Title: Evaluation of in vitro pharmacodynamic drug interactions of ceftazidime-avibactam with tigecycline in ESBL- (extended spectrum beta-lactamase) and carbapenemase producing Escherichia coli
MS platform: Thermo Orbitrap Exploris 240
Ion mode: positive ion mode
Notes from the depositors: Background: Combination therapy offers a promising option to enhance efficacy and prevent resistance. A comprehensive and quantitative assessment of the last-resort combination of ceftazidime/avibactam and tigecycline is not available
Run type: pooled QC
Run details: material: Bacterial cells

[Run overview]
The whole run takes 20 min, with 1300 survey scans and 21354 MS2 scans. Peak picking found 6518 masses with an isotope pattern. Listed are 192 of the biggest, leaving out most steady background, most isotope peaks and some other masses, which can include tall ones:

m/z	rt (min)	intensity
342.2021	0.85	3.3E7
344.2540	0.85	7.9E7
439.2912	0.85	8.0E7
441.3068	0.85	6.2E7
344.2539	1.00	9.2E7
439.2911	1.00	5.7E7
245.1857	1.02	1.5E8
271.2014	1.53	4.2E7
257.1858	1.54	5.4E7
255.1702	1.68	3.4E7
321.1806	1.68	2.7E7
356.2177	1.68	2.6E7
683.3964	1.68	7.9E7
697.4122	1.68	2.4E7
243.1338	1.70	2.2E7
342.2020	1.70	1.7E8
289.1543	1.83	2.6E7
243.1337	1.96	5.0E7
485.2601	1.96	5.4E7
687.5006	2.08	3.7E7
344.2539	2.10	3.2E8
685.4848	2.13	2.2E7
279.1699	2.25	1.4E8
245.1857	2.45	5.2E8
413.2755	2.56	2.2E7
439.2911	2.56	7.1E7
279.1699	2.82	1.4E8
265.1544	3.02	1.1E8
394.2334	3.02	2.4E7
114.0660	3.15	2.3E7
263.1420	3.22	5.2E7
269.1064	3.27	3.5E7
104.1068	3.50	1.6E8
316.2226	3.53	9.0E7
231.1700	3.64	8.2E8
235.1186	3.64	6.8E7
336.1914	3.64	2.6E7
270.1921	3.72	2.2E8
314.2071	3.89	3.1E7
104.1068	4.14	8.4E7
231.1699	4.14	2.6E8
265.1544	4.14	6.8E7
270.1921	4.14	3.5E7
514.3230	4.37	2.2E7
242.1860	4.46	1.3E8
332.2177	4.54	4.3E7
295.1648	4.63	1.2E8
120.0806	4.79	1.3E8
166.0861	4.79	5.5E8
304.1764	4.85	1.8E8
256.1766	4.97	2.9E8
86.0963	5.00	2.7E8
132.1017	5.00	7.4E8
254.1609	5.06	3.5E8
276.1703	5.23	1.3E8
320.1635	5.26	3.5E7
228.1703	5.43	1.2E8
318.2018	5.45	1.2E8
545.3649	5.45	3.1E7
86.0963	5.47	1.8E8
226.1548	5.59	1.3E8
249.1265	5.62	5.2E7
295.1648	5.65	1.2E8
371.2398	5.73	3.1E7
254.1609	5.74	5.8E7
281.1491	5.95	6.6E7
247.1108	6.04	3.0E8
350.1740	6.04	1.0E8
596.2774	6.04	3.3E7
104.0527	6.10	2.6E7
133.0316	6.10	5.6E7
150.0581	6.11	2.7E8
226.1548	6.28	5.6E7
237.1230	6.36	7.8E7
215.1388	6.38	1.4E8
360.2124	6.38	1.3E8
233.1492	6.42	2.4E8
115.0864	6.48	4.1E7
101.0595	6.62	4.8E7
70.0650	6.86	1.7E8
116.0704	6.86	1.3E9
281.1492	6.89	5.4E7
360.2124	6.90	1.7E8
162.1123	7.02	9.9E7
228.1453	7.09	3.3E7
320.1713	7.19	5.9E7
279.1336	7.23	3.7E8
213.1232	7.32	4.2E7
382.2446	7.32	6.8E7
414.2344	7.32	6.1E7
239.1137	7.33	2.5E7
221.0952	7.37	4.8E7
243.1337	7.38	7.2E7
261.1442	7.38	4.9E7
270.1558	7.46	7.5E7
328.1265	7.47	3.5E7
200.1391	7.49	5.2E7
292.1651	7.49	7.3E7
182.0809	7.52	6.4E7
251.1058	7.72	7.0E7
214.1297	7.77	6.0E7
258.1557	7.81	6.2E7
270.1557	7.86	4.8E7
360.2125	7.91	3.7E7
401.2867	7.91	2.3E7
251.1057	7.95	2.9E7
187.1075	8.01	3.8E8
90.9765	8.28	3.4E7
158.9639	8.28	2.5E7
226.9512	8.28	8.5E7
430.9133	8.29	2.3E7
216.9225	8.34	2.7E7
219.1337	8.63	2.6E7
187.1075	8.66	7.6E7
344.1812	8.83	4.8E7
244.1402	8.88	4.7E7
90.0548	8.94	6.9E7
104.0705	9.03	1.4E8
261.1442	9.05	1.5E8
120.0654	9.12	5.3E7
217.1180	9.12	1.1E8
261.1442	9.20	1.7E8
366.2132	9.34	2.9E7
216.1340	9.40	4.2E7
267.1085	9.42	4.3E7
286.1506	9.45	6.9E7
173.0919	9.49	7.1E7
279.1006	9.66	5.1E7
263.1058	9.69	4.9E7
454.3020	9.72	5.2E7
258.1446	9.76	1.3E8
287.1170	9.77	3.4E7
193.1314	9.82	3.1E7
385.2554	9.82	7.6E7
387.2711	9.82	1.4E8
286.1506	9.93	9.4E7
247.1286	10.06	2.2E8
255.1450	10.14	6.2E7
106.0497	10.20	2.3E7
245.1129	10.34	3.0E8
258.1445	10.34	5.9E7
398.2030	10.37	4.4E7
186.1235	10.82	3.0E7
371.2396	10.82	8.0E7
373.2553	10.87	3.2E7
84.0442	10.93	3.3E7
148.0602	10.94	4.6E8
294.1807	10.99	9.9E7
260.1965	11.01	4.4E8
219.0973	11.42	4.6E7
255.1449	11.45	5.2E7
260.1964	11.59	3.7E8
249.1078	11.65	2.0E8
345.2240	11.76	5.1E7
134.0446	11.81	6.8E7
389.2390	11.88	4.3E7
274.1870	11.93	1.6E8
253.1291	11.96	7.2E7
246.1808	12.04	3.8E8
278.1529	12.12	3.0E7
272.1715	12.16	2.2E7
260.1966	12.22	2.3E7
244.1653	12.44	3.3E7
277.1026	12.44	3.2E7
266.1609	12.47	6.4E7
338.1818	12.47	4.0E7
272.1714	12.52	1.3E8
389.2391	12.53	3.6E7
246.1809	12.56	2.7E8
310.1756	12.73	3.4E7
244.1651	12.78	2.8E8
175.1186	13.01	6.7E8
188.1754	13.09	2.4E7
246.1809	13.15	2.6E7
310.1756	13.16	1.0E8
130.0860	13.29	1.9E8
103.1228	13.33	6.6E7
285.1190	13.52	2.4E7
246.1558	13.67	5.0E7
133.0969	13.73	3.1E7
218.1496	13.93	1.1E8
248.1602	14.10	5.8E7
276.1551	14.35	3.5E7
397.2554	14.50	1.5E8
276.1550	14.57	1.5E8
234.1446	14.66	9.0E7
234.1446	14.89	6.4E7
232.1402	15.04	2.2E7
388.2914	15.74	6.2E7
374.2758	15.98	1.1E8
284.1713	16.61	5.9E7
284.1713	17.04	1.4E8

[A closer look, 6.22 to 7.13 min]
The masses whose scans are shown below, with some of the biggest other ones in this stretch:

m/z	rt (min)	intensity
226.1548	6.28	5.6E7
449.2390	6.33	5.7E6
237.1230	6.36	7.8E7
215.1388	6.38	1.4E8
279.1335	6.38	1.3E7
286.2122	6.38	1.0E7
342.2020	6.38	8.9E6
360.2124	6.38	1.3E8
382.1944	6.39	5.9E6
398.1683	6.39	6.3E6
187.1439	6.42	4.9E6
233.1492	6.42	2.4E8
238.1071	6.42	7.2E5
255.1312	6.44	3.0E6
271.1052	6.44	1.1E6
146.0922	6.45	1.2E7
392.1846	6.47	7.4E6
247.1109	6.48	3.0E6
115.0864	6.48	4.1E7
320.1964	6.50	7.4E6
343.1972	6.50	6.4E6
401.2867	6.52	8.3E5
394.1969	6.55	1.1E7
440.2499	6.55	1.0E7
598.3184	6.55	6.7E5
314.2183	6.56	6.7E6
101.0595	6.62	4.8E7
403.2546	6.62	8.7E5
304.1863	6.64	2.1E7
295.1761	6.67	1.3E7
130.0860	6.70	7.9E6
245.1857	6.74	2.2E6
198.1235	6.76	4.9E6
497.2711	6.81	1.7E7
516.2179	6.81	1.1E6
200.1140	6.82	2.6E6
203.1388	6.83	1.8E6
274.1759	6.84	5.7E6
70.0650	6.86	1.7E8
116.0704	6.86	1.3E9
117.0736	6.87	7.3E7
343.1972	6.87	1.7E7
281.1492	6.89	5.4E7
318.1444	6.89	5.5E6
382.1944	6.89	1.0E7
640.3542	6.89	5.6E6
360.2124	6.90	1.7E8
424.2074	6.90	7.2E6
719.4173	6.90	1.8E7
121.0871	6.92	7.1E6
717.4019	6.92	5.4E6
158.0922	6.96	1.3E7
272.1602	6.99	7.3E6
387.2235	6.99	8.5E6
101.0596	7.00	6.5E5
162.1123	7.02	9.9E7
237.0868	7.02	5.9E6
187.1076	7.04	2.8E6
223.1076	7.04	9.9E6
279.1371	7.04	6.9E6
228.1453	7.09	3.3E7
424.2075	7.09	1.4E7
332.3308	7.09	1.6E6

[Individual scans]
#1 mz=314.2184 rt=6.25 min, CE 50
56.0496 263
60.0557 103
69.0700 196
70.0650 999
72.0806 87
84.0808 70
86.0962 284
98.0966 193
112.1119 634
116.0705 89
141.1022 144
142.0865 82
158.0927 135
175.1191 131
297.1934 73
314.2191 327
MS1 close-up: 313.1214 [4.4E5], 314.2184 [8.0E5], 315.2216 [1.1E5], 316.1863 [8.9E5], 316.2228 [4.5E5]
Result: Ion C14H28N5O3+, likely [M+H]+ of C14H27N5O3; structure open. Confidence 0.81. Likely class: Carboxylic acids and derivatives.
Peak assignments:
  314.2191 C14H28N5O3+ precursor
  175.1191 C6H15N4O2+
  158.0927 C6H12N3O2+
  142.0865 C7H12NO2+
  141.1022 C7H13N2O+
  116.0705 C5H10NO2+
  112.1119 C7H14N+
  98.0966 C6H12N+
  86.0962 C5H12N+
  84.0808 C5H10N+
  72.0806 C4H10N+
  70.0650 C4H8N+
  69.0700 C5H9+
  56.0496 C3H6N+

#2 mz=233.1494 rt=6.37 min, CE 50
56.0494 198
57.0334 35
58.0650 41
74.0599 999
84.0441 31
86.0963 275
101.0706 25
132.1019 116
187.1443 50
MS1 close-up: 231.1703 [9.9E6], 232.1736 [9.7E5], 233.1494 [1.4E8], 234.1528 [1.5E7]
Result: Ion C10H21N2O4+, likely [M+H]+ of C10H20N2O4; structure open. Confidence 0.99. Likely class: Carboxylic acids and derivatives.
Peak assignments:
  187.1443 C9H19N2O2+ loss of CH2O2
  132.1019 C6H14NO2+
  86.0963 C5H12N+
  74.0599 C3H8NO+
  58.0650 C3H8N+
  56.0494 C3H6N+

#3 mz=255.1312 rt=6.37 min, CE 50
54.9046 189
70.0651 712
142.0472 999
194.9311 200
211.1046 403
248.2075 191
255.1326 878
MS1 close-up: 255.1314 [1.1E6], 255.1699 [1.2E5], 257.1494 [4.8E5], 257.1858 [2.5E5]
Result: Elutes with scan 2, and together they fit one molecule, C10H20N2O4, as [M+H]+ there and [M+Na]+ here. That would make the ion C10H20N2NaO4+.
Peak assignments:
  255.1326 C10H20N2NaO4+ precursor
  211.1046 C8H16N2NaO3+ loss of C2H4O
  142.0472 C4H9NNaO3+
  70.0651 C4H8N+
Candidates for C10H20N2O4 [M+Na]+, with the chance of each:
  Ile-Thr, CCC(C)C(N)C(=O)NC(C(=O)O)C(C)O (0.06)
  Thr-Ile, CCC(C)C(NC(=O)C(N)C(C)O)C(=O)O (0.03)
  Threonylleucine, CC(C)CC(NC(=O)C(N)C(C)O)C(=O)O (0.03)
  other (0.88)

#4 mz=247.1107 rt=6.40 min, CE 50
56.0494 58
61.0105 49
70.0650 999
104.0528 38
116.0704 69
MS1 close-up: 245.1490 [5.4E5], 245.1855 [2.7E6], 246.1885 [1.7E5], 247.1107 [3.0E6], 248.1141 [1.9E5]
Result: [M+H]+ of C10H18N2O3S; probably Methionylproline, CSCCC(N)C(=O)N1CCCC1C(=O)O or a near isomer. Confidence 0.73. Likely class: Carboxylic acids and derivatives.
Peak assignments:
  116.0704 C5H10NO2+
  70.0650 C4H8N+
  61.0105 C2H5S+
  56.0494 C3H6N+

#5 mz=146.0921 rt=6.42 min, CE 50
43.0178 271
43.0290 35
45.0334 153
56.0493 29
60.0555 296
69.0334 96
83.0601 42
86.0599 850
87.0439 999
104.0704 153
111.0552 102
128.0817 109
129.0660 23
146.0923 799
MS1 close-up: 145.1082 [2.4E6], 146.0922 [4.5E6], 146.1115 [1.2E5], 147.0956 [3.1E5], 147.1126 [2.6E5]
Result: 4-guanidinobutanoic acid, C5H11N3O2, [M+H]+, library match (level 2). SMILES NC(N)=NCCCC(=O)O. (Organic acids and derivatives > Carboxylic acids and derivatives).
Peak assignments:
  146.0923 C5H12N3O2+ precursor
  129.0660 C5H9N2O2+ loss of NH3
  128.0817 C5H10N3O+ loss of H2O
  111.0552 C5H7N2O+ loss of H2O + NH3
  104.0704 C4H10NO2+ loss of CH2N2
  87.0439 C4H7O2+ from *CCCC(=O)O
  86.0599 C4H8NO+ loss of CH4N2O
  83.0601 C4H7N2+ loss of CH5NO2
  69.0334 C4H5O+ loss of CH7N3O
  56.0493 C3H6N+ loss of C2H6N2O2
  45.0334 C2H5O+
  43.0178 C2H3O+

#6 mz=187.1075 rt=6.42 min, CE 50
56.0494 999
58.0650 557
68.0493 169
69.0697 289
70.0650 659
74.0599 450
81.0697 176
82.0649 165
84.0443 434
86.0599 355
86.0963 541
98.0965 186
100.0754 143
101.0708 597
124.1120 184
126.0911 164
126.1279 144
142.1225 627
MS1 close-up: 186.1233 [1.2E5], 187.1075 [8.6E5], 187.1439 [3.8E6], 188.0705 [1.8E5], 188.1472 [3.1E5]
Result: The ion is C8H15N2O3+. Confidence 0.96.
Peak assignments:
  126.0911 C7H12NO+ loss of CH3NO2
  101.0708 C4H9N2O+ loss of C4H6O2
  100.0754 C5H10NO+ loss of C3H5NO2
  98.0965 C6H12N+ loss of C2H3NO3
  86.0963 C5H12N+
  86.0599 C4H8NO+
  84.0443 C4H6NO+
  82.0649 C5H8N+
  81.0697 C6H9+
  74.0599 C3H8NO+
  70.0650 C4H8N+
  69.0697 C5H9+
  68.0493 C4H6N+
  58.0650 C3H8N+
  56.0494 C3H6N+

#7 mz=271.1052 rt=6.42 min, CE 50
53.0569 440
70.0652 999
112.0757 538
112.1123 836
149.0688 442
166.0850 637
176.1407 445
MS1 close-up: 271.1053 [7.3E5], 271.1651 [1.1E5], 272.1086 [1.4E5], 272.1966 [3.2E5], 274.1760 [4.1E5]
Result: Elutes with scan 2, and together they fit one molecule, C10H20N2O4, as [M+H]+ there and [M+K]+ here. So this ion is probably C10H20KN2O4+.
Peak assignments:
  112.1123 C7H14N+
  112.0757 C6H10NO+
  70.0652 C4H8N+

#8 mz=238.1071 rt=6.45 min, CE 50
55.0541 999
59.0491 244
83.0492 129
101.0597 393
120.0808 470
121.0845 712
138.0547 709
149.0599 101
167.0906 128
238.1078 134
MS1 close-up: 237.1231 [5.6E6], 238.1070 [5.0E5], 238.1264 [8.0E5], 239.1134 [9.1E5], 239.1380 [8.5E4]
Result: Ion C12H16NO4+, likely [M]+ of C12H16NO4; structure open. Confidence 0.81. The spectrum may be mixed.
Peak assignments:
  238.1078 C12H16NO4+ precursor
  149.0599 C9H9O2+ loss of C3H7NO2
  138.0547 C7H8NO2+
  120.0808 C8H10N+
  101.0597 C5H9O2+
  83.0492 C5H7O+
  59.0491 C3H7O+
  55.0541 C4H7+
Candidates for C12H16NO4 [M]+, with the chance of each:
  Cc1ccc(C(=O)O)c[n+]1CCCCC(=O)O (in silico) (0.14)
  Cc1cc(C(=O)O)cc[n+]1CCCCC(=O)O (in silico) (0.03)
  other (0.83)

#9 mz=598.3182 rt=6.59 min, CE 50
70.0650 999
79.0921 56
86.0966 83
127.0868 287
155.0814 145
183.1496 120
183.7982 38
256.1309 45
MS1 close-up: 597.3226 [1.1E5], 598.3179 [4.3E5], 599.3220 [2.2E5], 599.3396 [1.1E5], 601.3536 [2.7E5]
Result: Tentative composition C26H44N7O9+. Confidence 0.68.
Peak assignments:
  256.1309 C12H14N7+
  183.1496 C10H19N2O+
  155.0814 C7H11N2O2+
  127.0868 C6H11N2O+
  86.0966 C5H12N+
  70.0650 C4H8N+

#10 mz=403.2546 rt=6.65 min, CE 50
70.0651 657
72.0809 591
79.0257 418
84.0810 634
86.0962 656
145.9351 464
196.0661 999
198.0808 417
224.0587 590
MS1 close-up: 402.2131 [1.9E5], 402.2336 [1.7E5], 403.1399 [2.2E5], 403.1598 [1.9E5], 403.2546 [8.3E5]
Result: Tentative composition C18H35N4O6+. The call may need more than this one scan. Confidence 0.76.
Peak assignments:
  86.0962 C5H12N+
  84.0810 C5H10N+
  72.0809 C4H10N+
  70.0651 C4H8N+

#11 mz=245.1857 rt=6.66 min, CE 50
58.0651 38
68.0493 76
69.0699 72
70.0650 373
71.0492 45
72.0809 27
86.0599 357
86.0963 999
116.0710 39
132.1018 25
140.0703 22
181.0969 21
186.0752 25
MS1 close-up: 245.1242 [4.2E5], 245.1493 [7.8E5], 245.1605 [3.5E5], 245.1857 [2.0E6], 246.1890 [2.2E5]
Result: Ion C12H25N2O3+, likely [M+H]+ of C12H24N2O3; structure open. Confidence 0.85. Likely class: Carboxylic acids and derivatives.
Peak assignments:
  86.0963 C5H12N+
  86.0599 C4H8NO+
  71.0492 C4H7O+
  70.0650 C4H8N+
  69.0699 C5H9+
  68.0493 C4H6N+

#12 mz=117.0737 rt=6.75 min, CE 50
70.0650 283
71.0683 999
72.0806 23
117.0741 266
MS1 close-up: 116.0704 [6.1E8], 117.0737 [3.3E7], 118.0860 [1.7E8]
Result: The ion is C5H10NO2+. The selected precursor is its M+1 isotope peak.

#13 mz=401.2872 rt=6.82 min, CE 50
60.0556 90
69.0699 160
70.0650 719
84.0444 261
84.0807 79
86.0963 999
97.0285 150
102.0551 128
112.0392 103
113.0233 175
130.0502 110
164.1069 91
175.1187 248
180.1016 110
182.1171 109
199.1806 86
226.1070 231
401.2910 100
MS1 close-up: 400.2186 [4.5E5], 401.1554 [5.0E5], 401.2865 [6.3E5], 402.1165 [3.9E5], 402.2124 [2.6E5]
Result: [M+H]+ of C18H36N6O4; probably leucylisoleucylarginine, CCC(C)C(NC(=O)C(N)CC(C)C)C(=O)NC(CCCN=C(N)N)C(=O)O or a near isomer. Confidence 0.90. Likely class: Polypeptides.
Peak assignments:
  401.2910 C18H37N6O4+ precursor
  226.1070 C11H16NO4+
  199.1806 C11H23N2O+
  182.1171 C10H16NO2+
  180.1016 C10H14NO2+
  175.1187 C6H15N4O2+
  164.1069 C10H14NO+
  130.0502 C5H8NO3+
  113.0233 C5H5O3+
  112.0392 C5H6NO2+
  102.0551 C4H8NO2+
  97.0285 C5H5O2+
  86.0963 C5H12N+
  84.0807 C5H10N+
  84.0444 C4H6NO+
  70.0650 C4H8N+
  69.0699 C5H9+

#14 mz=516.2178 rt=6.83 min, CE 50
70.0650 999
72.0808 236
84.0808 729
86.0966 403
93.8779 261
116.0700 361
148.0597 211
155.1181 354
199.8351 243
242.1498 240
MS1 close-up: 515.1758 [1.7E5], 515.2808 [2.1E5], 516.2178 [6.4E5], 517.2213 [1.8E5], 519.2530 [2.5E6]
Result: Low-mass fragments fit 155.1181 C8H15N2O+, 86.0966 C5H12N+, 84.0808 C5H10N+, 72.0808 C4H10N+, 70.0650 C4H8N+. Often a marker: 86.0966 (leucine or isoleucine immonium), 84.0808 (lysine or pipecolate immonium), 70.0650 (proline immonium); isomers are possible. Formula candidates: C22H34N3O11+ 0.08. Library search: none.

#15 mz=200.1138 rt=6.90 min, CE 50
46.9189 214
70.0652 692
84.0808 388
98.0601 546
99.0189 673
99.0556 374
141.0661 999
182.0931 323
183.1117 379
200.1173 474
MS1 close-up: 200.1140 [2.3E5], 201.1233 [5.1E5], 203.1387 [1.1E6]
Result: Ion C7H14N5O2+, likely [M+H]+ of C7H13N5O2; structure open. Confidence 0.86.
Peak assignments:
  183.1117 C7H13N5O+•
  141.0661 C6H9N2O2+ loss of CH5N3
  99.0556 C4H7N2O+
  99.0189 C3H3N2O2+
  98.0601 C5H8NO+
  84.0808 C5H10N+
  70.0652 C4H8N+
Candidates for C7H13N5O2 [M+H]+, with the chance of each:
  2-[3-(2,5-dioxoimidazolidin-4-yl)propyl]guanidine, NC(N)=NCCCC1NC(=O)NC1=O (0.18)
  2-[(1S)-1-(2,5-dioxoimidazolidin-4-yl)propyl]guanidine, CCC(N=C(N)N)C1NC(=O)NC1=O (0.07)
  other (0.75)

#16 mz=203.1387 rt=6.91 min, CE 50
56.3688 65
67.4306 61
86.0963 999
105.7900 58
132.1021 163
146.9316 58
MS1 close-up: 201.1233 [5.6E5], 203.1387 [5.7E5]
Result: Ion C9H19N2O3+, likely [M+H]+ of C9H18N2O3; structure open. Confidence 0.82. Likely class: Carboxylic acids and derivatives.
Peak assignments:
  132.1021 C6H14NO2+ loss of C3H5NO
  86.0963 C5H12N+
Candidates for C9H18N2O3 [M+H]+, with the chance of each:
  Ala-Leu, CC(C)CC(NC(=O)C(C)N)C(=O)O (0.37)
  Leu-ala, CC(C)CC(N)C(=O)NC(C)C(=O)O (0.06)
  Ala-Ile, CCC(C)C(NC(=O)C(C)N)C(=O)O (0.05)
  H-Beta-Ala-Leu-OH, CC(C)CC(NC(=O)CCN)C(=O)O (0.03)
  other (0.49)

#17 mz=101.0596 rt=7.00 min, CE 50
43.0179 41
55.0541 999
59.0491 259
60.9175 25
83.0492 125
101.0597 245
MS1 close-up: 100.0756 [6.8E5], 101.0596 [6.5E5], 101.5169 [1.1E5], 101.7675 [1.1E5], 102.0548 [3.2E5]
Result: Ion C5H9O2+, likely [M+H]+ of C5H8O2; structure open. Confidence 0.75.
Peak assignments:
  101.0597 C5H9O2+ precursor
  83.0492 C5H7O+ loss of H2O
  59.0491 C3H7O+ loss of C2H2O
  55.0541 C4H7+ loss of CH2O2
  43.0179 C2H3O+ loss of C3H6O
Candidates for C5H8O2 [M+H]+, with the chance of each:
  5-valerolactone, O=C1CCCCO1 (0.41)
  Gamma-Valerolactone, CC1CCC(=O)O1 (0.09)
  CC1COC(=O)C1 (0.05)
  4-pentenoic acid, C=CCCC(=O)O (0.04)
  4,4-dimethyloxetan-2-one, CC1(C)CC(=O)O1 (0.04)
  other (0.37)

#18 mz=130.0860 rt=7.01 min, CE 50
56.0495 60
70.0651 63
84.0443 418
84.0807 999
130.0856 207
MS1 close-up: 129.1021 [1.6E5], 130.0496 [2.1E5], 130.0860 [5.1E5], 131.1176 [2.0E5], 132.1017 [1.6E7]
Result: The ion is C6H12NO2+. Confidence 1.00. Likely class: Carboxylic acids and derivatives. Possibly formed in the source.
Peak assignments:
  130.0856 C6H12NO2+ precursor
  84.0807 C5H10N+ loss of CH2O2
  84.0443 C4H6NO+ loss of C2H6O
  70.0651 C4H8N+ loss of C2H4O2
  56.0495 C3H6N+ loss of C3H6O2

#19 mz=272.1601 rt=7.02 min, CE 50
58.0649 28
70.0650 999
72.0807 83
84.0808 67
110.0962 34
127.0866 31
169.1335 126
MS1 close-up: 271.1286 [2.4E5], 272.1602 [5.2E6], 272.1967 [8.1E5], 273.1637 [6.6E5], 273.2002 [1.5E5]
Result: Ion C12H22N3O4+, likely [M+H]+ of C12H21N3O4; structure open. Confidence 0.99. Likely class: Carboxylic acids and derivatives.
Peak assignments:
  169.1335 C9H17N2O+
  84.0808 C5H10N+
  72.0807 C4H10N+
  70.0650 C4H8N+

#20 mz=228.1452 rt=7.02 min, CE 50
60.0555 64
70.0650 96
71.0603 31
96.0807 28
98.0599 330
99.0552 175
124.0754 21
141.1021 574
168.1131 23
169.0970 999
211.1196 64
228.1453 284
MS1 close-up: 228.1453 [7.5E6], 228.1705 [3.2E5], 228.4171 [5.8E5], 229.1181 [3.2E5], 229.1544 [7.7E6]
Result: Ion C9H18N5O2+, likely [M+H]+ of C9H17N5O2; structure open. Confidence 0.98. Likely class: Carboxylic acids and derivatives.
Peak assignments:
  228.1453 C9H18N5O2+ precursor
  211.1196 C9H15N4O2+ loss of NH3
  169.0970 C8H13N2O2+ loss of CH5N3
  141.1021 C7H13N2O+ loss of C2H5N3O
  99.0552 C4H7N2O+
  98.0599 C5H8NO+
  70.0650 C4H8N+
Candidates for C9H17N5O2 [M+H]+, with the chance of each:
  CC1NC(=O)C(CCCNC(=N)N)NC1=O (in silico) (0.15)
  other (0.85)

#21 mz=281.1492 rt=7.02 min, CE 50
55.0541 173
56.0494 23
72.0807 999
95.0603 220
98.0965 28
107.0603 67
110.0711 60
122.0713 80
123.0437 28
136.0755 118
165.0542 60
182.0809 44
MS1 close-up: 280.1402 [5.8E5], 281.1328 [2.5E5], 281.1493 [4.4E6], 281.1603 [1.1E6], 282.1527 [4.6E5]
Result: Tentative: Val-Tyr (C14H20N2O4, [M+H]+), CC(C)C(N)C(=O)NC(Cc1ccc(O)cc1)C(=O)O, or a close isomer. (Organic acids and derivatives > Carboxylic acids and derivatives).
Peak assignments:
  182.0809 C9H12NO3+ loss of C5H9NO
  165.0542 C9H9O3+
  136.0755 C8H10NO+
  123.0437 C7H7O2+
  72.0807 C4H10N+
  55.0541 C4H7+

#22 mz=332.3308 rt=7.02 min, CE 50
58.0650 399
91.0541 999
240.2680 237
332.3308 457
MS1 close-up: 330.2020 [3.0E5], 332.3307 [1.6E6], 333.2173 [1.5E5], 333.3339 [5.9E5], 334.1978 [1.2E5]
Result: Benzyl-dimethyl-tetradecylammonium, CCCCCCCCCCCCCC[N+](C)(C)Cc1ccccc1 or a close isomer (C23H42N, [M]+). Confidence 0.97. Likely class: Benzene and substituted derivatives.
Peak assignments:
  332.3308 C23H42N+ precursor
  240.2680 C16H34N+ loss of C7H8
  91.0541 C7H7+
  58.0650 C3H8N+

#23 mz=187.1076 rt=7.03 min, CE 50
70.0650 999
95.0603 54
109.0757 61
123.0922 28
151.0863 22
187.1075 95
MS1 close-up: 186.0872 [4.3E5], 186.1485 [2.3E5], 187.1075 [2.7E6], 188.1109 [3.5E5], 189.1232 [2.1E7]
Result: The ion is C8H15N2O3+. Possibly formed in the source. Confidence 1.00.
Peak assignments:
  187.1075 C8H15N2O3+ precursor
  109.0757 C6H9N2+ loss of C2H6O3
  95.0603 C5H7N2+ loss of C3H8O3
  70.0650 C4H8N+

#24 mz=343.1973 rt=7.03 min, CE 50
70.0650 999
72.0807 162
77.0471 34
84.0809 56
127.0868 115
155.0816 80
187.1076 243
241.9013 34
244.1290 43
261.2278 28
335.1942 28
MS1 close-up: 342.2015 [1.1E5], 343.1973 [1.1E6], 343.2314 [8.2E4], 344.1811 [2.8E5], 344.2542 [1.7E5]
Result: Ion C15H27N4O5+, likely [M+H]+ of C15H26N4O5; structure open. Confidence 0.99. Likely class: Polypeptides.
Peak assignments:
  244.1290 C10H18N3O4+ loss of C5H9NO
  187.1076 C8H15N2O3+
  155.0816 C7H11N2O2+
  127.0868 C6H11N2O+
  84.0809 C5H10N+
  72.0807 C4H10N+
  70.0650 C4H8N+
Candidates for C15H26N4O5 [M+H]+, with the chance of each:
  CC(NC(=O)C1CCCN1C(=O)CNC(=O)C(N)C(C)C)C(=O)O (in silico) (0.23)
  other (0.77)

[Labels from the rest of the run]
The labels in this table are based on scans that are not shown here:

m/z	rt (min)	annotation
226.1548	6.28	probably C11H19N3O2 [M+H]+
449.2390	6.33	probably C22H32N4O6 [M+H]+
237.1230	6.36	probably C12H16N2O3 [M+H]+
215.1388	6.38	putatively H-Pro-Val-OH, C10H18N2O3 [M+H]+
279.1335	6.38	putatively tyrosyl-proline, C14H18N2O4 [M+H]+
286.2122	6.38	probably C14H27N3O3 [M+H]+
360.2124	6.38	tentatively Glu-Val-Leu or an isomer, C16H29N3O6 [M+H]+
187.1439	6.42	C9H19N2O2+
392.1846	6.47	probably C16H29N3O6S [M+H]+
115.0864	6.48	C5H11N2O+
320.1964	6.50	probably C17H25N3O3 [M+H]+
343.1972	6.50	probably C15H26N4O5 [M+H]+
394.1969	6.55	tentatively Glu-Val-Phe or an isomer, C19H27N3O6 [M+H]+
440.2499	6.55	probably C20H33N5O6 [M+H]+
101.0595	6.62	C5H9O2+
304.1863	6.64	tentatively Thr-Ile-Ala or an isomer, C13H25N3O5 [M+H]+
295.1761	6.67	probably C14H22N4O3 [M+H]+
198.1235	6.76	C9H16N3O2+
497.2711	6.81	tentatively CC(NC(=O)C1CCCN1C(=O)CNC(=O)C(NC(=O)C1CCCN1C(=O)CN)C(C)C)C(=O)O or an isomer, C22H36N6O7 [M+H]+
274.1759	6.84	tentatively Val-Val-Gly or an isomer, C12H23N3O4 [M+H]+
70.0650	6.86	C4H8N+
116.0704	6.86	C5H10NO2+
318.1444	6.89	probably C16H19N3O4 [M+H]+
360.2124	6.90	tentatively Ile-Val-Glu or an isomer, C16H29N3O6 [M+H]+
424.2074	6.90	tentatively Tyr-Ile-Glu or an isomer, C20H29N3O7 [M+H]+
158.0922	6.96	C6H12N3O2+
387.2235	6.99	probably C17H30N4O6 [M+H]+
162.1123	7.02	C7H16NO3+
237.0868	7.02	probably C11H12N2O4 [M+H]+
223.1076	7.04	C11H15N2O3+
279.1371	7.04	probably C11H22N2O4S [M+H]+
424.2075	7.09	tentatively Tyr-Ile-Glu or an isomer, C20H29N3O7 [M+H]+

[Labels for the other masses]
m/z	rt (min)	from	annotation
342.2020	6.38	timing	probably [M+H-H2O]+ of the molecule that gives 360.2124 (tentatively Glu-Val-Leu or an isomer)
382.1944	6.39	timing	probably [M+Na]+ of the molecule that gives 360.2124 (tentatively Glu-Val-Leu or an isomer)
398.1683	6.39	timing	probably [M+K]+ of the molecule that gives 360.2124 (tentatively Glu-Val-Leu or an isomer)
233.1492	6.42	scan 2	probably C10H20N2O4 [M+H]+
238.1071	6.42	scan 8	probably C12H16NO4 [M]+ (the spectrum may be mixed)
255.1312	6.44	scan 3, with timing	probably [M+Na]+ of the molecule that gives 233.1492 (C10H20N2O4)
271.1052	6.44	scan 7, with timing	probably [M+K]+ of the molecule that gives 233.1492 (C10H20N2O4)
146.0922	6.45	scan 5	putatively 4-guanidinobutanoic acid, C5H11N3O2 [M+H]+
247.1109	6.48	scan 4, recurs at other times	likely Methionylproline or an isomer, C10H18N2O3S [M+H]+ (perhaps background, or a peak's tail)
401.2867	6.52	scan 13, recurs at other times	likely leucylisoleucylarginine or an isomer, C18H36N6O4 [M+H]+ (perhaps background, or a peak's tail)
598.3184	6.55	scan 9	tentatively C26H44N7O9+
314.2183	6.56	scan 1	probably C14H27N5O3 [M+H]+
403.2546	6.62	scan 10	tentatively C18H35N4O6+
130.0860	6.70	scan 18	C6H12NO2+
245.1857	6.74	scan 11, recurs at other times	probably C12H24N2O3 [M+H]+ (perhaps background, or a peak's tail)
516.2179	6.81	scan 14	unknown
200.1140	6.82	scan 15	probably C7H13N5O2 [M+H]+
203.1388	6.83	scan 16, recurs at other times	probably C9H18N2O3 [M+H]+ (perhaps background, or a peak's tail)
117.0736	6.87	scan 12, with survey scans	probably an isotope peak of 116.0704
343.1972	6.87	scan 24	probably C15H26N4O5 [M+H]+
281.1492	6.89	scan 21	tentatively Val-Tyr or an isomer, C14H20N2O4 [M+H]+
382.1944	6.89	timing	probably [M+Na]+ of the molecule that gives 360.2124 (tentatively Ile-Val-Glu or an isomer)
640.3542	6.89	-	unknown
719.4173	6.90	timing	probably [2M+H]+ of the molecule that gives 360.2124 (tentatively Ile-Val-Glu or an isomer)
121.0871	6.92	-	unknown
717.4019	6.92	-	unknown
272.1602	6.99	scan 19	probably C12H21N3O4 [M+H]+
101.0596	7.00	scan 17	probably C5H8O2 [M+H]+
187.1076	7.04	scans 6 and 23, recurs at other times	C8H15N2O3+ (perhaps background, or a peak's tail)
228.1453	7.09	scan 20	probably C9H17N5O2 [M+H]+
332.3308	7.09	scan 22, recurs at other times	Benzyl-dimethyl-tetradecylammonium or an isomer, C23H42N [M]+, usually a lab contaminant (perhaps background, or a peak's tail)

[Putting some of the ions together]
- At 6.38 min, 4 masses probably come from one molecule, tentatively Glu-Val-Leu or an isomer (C16H29N3O6): 360.2124 [M+H]+, 382.1944 [M+Na]+, 398.1683 [M+K]+ and 342.2020 [M+H-H2O]+.
- At 6.42 min, 3 masses probably come from one molecule, C10H20N2O4: 233.1492 [M+H]+, 255.1312 [M+Na]+ and 271.1052 [M+K]+.
- At 6.90 min, 3 masses probably come from one molecule, tentatively Ile-Val-Glu or an isomer (C16H29N3O6): 360.2124 [M+H]+, 382.1944 [M+Na]+ and 719.4173 [2M+H]+.